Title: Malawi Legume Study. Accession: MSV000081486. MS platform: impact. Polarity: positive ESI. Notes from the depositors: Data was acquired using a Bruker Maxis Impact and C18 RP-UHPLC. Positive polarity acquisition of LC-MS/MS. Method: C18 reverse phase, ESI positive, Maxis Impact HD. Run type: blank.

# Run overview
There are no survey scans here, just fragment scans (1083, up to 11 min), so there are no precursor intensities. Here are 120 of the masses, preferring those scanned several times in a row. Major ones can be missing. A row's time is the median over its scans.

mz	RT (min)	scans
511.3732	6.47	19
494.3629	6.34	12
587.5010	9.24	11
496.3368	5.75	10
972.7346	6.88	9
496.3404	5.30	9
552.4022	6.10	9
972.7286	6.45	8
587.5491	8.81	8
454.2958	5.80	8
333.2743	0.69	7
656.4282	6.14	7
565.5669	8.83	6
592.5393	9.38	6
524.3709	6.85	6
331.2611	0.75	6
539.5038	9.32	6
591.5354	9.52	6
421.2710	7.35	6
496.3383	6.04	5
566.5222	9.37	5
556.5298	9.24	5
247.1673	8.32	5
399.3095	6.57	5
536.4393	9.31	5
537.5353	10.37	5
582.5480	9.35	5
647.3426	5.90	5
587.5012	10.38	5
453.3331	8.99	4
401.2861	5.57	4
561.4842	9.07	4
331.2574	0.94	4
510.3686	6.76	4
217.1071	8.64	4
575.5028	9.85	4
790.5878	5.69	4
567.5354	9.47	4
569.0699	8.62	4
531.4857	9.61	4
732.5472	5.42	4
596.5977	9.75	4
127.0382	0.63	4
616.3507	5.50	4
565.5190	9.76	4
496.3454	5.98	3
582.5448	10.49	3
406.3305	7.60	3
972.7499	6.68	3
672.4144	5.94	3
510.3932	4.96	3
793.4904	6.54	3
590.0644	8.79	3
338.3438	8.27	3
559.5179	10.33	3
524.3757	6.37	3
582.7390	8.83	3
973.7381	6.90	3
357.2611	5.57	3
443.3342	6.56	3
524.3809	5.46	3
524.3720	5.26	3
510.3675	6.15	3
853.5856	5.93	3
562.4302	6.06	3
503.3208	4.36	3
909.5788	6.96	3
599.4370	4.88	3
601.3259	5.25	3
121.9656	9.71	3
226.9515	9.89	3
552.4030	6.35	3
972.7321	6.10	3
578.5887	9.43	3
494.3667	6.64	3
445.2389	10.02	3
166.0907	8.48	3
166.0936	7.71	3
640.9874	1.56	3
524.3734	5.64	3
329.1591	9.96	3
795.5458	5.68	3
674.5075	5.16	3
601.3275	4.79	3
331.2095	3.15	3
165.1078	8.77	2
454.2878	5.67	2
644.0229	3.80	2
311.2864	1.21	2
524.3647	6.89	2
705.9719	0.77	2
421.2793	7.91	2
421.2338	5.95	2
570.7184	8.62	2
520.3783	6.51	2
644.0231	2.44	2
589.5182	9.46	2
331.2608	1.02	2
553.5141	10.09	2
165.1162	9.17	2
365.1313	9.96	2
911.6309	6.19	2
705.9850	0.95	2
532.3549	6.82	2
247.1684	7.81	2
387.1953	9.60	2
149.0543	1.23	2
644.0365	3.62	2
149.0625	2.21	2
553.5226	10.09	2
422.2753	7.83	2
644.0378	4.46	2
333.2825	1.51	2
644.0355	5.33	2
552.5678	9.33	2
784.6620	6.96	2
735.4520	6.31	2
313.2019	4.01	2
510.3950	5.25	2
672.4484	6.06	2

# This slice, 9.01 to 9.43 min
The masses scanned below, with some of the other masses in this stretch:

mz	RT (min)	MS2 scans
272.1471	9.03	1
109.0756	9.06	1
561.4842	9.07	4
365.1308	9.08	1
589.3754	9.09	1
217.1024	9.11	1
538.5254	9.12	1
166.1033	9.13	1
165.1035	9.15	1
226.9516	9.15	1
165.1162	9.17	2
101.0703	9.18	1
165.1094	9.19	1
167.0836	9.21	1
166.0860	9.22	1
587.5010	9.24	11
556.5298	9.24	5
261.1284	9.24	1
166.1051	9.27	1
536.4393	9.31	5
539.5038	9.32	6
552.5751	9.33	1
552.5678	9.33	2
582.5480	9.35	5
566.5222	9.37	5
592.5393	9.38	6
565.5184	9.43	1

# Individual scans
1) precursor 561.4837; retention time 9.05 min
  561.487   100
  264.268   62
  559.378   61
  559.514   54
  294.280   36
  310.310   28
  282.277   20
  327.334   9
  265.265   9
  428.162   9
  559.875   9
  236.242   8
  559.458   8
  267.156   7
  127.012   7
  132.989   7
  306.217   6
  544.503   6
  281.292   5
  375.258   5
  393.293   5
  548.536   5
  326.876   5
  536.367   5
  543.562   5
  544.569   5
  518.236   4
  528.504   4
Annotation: Best ion formula, uncertain: C34H66NaO4+. This ion alone may not settle the call.

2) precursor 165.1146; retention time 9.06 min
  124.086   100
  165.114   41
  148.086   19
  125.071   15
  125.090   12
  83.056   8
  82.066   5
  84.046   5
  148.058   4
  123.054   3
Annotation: Tentative formulas, best first: C8H13N4+ 0.85. Assuming C8H13N4+: assigned product ions: 124.086 C6H10N3+, 82.066 C5H8N+.

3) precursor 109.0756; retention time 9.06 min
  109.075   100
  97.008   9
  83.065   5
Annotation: Best ion formula, uncertain: C6H9N2+. A better scan would help confirm this.

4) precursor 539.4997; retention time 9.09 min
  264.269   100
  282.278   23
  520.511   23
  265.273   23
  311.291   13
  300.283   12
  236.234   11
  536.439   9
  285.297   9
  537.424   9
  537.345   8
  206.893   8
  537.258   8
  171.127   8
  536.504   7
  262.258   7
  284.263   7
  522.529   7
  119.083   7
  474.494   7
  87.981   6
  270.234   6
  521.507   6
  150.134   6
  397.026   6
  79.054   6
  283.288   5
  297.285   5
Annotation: Best ion formula, uncertain: C34H67O4+. A better scan would help confirm this. Some main peaks are unassigned, so the spectrum may be mixed.

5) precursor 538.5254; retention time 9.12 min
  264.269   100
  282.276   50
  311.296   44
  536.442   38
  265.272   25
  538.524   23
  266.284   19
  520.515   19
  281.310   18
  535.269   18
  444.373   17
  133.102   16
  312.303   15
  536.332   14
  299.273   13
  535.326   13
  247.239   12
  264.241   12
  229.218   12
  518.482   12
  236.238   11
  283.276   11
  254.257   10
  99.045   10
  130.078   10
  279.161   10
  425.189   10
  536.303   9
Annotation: Neutral losses: H2O to 520.515. Small ions: 133.102 C10H13+.

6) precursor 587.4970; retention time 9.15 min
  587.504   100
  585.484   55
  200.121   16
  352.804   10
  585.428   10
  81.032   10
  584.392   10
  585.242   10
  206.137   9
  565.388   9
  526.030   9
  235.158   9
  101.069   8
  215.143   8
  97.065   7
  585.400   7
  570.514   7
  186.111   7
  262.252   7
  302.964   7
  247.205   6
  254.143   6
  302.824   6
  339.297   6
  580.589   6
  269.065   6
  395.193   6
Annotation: Best ion formula, uncertain: C36H68NaO4+. A better scan would help confirm this.

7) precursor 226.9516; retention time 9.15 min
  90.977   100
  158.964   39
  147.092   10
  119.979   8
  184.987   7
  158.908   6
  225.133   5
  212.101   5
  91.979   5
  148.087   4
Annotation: Reads as salt cluster ion. A better scan would help confirm this. (p = 0.95)

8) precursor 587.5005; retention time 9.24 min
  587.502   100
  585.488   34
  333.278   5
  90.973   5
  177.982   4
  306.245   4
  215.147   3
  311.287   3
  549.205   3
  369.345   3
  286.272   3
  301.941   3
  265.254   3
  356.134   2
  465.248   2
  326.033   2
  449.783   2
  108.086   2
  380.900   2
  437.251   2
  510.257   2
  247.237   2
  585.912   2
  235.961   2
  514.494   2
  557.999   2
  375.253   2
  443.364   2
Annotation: Best ion formula, uncertain: C36H68NaO4+. A better scan would help confirm this.

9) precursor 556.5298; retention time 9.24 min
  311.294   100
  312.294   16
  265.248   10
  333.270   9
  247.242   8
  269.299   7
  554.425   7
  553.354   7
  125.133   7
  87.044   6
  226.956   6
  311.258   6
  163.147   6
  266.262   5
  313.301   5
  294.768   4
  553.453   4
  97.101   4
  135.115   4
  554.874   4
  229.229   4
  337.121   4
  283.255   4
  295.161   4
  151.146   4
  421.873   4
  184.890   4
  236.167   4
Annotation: Tentatively FAHFA 34:0, CCCCCCCCCCCCCCCC(=O)OC(CCCCCCCCC)CCCCCCCC(=O)O or a related isomer (C34H66O4, [M+NH4]+). (p = 0.65). Likely class: Fatty Acyls.
Annotated peaks:
311.294 C20H39O2+
247.242 C18H31+
125.133 C9H17+
97.101 C7H13+
87.044 C4H7O2+

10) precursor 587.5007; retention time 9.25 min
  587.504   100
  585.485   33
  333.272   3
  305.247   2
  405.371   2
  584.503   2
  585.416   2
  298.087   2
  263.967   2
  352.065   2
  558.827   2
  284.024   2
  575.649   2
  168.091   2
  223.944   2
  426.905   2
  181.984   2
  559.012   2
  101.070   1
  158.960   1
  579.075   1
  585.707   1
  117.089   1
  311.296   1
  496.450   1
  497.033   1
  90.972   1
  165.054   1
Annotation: Best ion formula, uncertain: C36H68NaO4+. A better scan would help confirm this.

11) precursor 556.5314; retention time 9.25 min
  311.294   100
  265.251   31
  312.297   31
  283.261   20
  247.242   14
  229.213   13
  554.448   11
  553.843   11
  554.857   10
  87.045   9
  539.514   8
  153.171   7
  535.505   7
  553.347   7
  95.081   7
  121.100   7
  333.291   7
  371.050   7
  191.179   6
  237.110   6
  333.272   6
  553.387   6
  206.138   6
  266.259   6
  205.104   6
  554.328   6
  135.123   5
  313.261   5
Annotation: C34H70NO4+; most likely C34H66O4 as [M+NH4]+. No structure assigned. (p = 0.76). Likely class: Fatty Acyls.
Annotated peaks:
311.294 C20H39O2+
265.251 C18H33O+
247.242 C18H31+
206.138 C9H20NO4+
191.179 C14H23+
121.100 C9H13+

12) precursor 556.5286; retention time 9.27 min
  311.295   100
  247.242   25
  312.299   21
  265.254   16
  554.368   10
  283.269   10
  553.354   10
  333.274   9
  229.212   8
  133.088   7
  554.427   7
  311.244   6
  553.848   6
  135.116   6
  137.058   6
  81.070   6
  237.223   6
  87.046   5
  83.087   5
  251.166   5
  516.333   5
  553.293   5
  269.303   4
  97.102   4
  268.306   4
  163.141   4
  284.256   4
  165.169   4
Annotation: C34H70NO4+; most likely C34H66O4 as [M+NH4]+. No structure assigned. (p = 0.92).
Annotated peaks:
311.295 C20H39O2+
265.254 C18H33O+
247.242 C18H31+
237.223 C16H29O+
135.116 C10H15+
97.102 C7H13+
83.087 C6H11+
81.070 C6H9+

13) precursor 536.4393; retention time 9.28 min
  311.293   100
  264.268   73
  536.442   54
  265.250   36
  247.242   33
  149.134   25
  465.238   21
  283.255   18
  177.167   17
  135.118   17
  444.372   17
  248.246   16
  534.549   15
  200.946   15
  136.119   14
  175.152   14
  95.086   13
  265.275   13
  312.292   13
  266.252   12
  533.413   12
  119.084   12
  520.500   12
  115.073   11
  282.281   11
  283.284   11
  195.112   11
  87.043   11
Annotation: Small ions: 149.134 C11H17+, 135.118 C10H15+, 95.086 C7H11+, 87.043 C4H7O2+.

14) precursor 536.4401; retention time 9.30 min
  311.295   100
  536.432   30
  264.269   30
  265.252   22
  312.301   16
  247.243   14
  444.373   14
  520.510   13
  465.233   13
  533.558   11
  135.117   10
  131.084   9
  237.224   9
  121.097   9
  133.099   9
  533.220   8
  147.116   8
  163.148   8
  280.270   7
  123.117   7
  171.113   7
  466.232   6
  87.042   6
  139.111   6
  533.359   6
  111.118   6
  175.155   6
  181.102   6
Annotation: Small ions: 135.117 C10H15+, 123.117 C9H15+, 111.118 C8H15+.

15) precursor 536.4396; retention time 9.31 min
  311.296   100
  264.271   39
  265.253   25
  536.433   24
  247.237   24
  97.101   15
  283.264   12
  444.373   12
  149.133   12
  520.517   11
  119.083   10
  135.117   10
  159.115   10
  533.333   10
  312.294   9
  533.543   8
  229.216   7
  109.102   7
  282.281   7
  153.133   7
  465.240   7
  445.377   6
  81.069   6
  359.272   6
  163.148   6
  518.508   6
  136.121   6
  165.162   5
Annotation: Small ions: 149.133 C11H17+, 135.117 C10H15+, 109.102 C8H13+, 97.101 C7H13+.

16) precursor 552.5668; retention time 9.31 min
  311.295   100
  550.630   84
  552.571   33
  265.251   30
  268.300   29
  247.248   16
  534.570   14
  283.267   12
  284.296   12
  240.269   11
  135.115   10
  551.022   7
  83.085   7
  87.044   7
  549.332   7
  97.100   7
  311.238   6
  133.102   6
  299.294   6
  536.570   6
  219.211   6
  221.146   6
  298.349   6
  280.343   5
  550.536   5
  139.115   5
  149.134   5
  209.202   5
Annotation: Best ion formula, uncertain: C36H74NO2+. A better scan would help confirm this. (p = 0.67).
Structure candidates for C36H73NO2 [M+H]+, most likely first:
N-[(2S,3R)-3-hydroxyoctadecan-2-yl]octadecanamide, CCCCCCCCCCCCCCCCCC(=O)NC(C)C(O)CCCCCCCCCCCCCCC 0.16
N-(12-hydroxyoctadecyl)octadecanamide, CCCCCCCCCCCCCCCCCC(=O)NCCCCCCCCCCCC(O)CCCCCC 0.04
not listed 0.80
Annotated peaks:
552.571 C36H74NO2+ (precursor)
311.295 C20H39O2+
299.294 C19H39O2+
298.349 C20H44N+
284.296 C18H38NO+
268.300 C18H38N+
265.251 C18H33O+
240.269 C16H34N+
219.211 C16H27+
149.134 C11H17+
133.102 C10H13+
97.100 C7H13+
87.044 C4H7O2+
83.085 C6H11+

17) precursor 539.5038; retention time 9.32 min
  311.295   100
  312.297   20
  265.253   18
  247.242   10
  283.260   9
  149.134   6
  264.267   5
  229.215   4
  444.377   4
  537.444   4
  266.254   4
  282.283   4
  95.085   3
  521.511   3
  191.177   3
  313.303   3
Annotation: Appears at about the same time as scan 9, and the two masses fit one molecule, C34H66O4, as [M+NH4]+ there and [M+H]+ here. So this ion is probably C34H67O4+.
Annotated peaks:
311.295 C20H39O2+
265.253 C18H33O+
247.242 C18H31+
229.215 C14H29O2+
149.134 C11H17+

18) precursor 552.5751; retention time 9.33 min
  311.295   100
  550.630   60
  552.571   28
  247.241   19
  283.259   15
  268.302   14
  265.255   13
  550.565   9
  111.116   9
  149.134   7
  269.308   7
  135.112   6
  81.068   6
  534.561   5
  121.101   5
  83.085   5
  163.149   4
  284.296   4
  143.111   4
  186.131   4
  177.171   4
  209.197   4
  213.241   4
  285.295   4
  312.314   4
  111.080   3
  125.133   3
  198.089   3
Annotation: C36H74NO2+; most likely C36H73NO2 as [M+H]+. No structure assigned. A better scan would help confirm this. (p = 0.70).
Structure candidates for C36H73NO2 [M+H]+, most likely first:
N-[(2S,3R)-3-hydroxyoctadecan-2-yl]octadecanamide, CCCCCCCCCCCCCCCCCC(=O)NC(C)C(O)CCCCCCCCCCCCCCC 0.16
N-(12-hydroxyoctadecyl)octadecanamide, CCCCCCCCCCCCCCCCCC(=O)NCCCCCCCCCCCC(O)CCCCCC 0.04
not listed 0.80
Annotated peaks:
552.571 C36H74NO2+ (precursor)
534.561 C36H72NO+ (loss of H2O)
311.295 C20H39O2+
284.296 C18H38NO+
268.302 C18H38N+
247.241 C18H31+
163.149 C12H19+
149.134 C11H17+
121.101 C9H13+
111.116 C8H15+
83.085 C6H11+

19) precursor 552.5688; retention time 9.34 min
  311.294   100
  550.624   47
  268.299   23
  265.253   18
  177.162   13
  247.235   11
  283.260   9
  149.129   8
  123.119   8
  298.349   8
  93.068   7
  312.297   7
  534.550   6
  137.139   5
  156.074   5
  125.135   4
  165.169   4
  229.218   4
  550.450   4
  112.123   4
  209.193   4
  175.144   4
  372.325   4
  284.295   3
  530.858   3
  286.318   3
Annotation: Best ion formula, uncertain: C36H74NO2+. A better scan would help confirm this. (p = 0.71).
Structure candidates for C36H73NO2 [M+H]+, most likely first:
N-[(2S,3R)-3-hydroxyoctadecan-2-yl]octadecanamide, CCCCCCCCCCCCCCCCCC(=O)NC(C)C(O)CCCCCCCCCCCCCCC 0.16
N-(12-hydroxyoctadecyl)octadecanamide, CCCCCCCCCCCCCCCCCC(=O)NCCCCCCCCCCCC(O)CCCCCC 0.04
not listed 0.80
Annotated peaks:
311.294 C20H39O2+
298.349 C20H44N+
268.299 C18H38N+
265.253 C18H33O+

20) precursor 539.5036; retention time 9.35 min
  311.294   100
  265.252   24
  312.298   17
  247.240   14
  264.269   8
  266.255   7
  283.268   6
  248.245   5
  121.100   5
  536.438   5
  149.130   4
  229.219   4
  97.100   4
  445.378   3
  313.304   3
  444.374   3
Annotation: Comes out with scan 9, and the two masses fit one molecule, C34H66O4, as [M+NH4]+ there and [M+H]+ here. The ion is then C34H67O4+.
Annotated peaks:
311.294 C20H39O2+
265.252 C18H33O+
121.100 C9H13+

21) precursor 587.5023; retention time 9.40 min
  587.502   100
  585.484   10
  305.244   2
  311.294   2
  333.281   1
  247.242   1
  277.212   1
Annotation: Ion formula C36H68NaO4+; adduct and structure open.

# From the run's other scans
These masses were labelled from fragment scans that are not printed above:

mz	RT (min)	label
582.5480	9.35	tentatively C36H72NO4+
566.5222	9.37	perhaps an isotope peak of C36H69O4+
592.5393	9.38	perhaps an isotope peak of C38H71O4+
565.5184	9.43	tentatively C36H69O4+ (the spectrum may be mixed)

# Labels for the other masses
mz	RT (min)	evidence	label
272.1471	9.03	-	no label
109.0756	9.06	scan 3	tentatively C6H9N2+
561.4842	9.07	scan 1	tentatively C34H66NaO4+
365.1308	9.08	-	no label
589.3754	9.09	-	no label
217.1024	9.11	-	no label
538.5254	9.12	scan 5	no label
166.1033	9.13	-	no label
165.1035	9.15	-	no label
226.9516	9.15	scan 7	probably a salt cluster ion
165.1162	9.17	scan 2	no label
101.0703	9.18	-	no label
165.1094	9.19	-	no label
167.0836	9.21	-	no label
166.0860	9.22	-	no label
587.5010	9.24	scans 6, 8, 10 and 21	tentatively C36H68NaO4+
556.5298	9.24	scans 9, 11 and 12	tentatively FAHFA 34:0 or an isomer, C34H66O4 [M+NH4]+
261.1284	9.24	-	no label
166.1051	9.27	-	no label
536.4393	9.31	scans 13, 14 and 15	no label
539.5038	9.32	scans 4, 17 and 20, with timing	probably [M+H]+ of the molecule that gives 556.5298 (tentatively FAHFA 34:0 or an isomer)
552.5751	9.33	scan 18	probably C36H73NO2 [M+H]+
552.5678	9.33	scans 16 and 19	tentatively C36H74NO2+

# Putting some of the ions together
- At 9.24 min, 2 masses probably come from one molecule, tentatively FAHFA 34:0 or an isomer (C34H66O4): 556.5298 [M+NH4]+ and 539.5038 [M+H]+.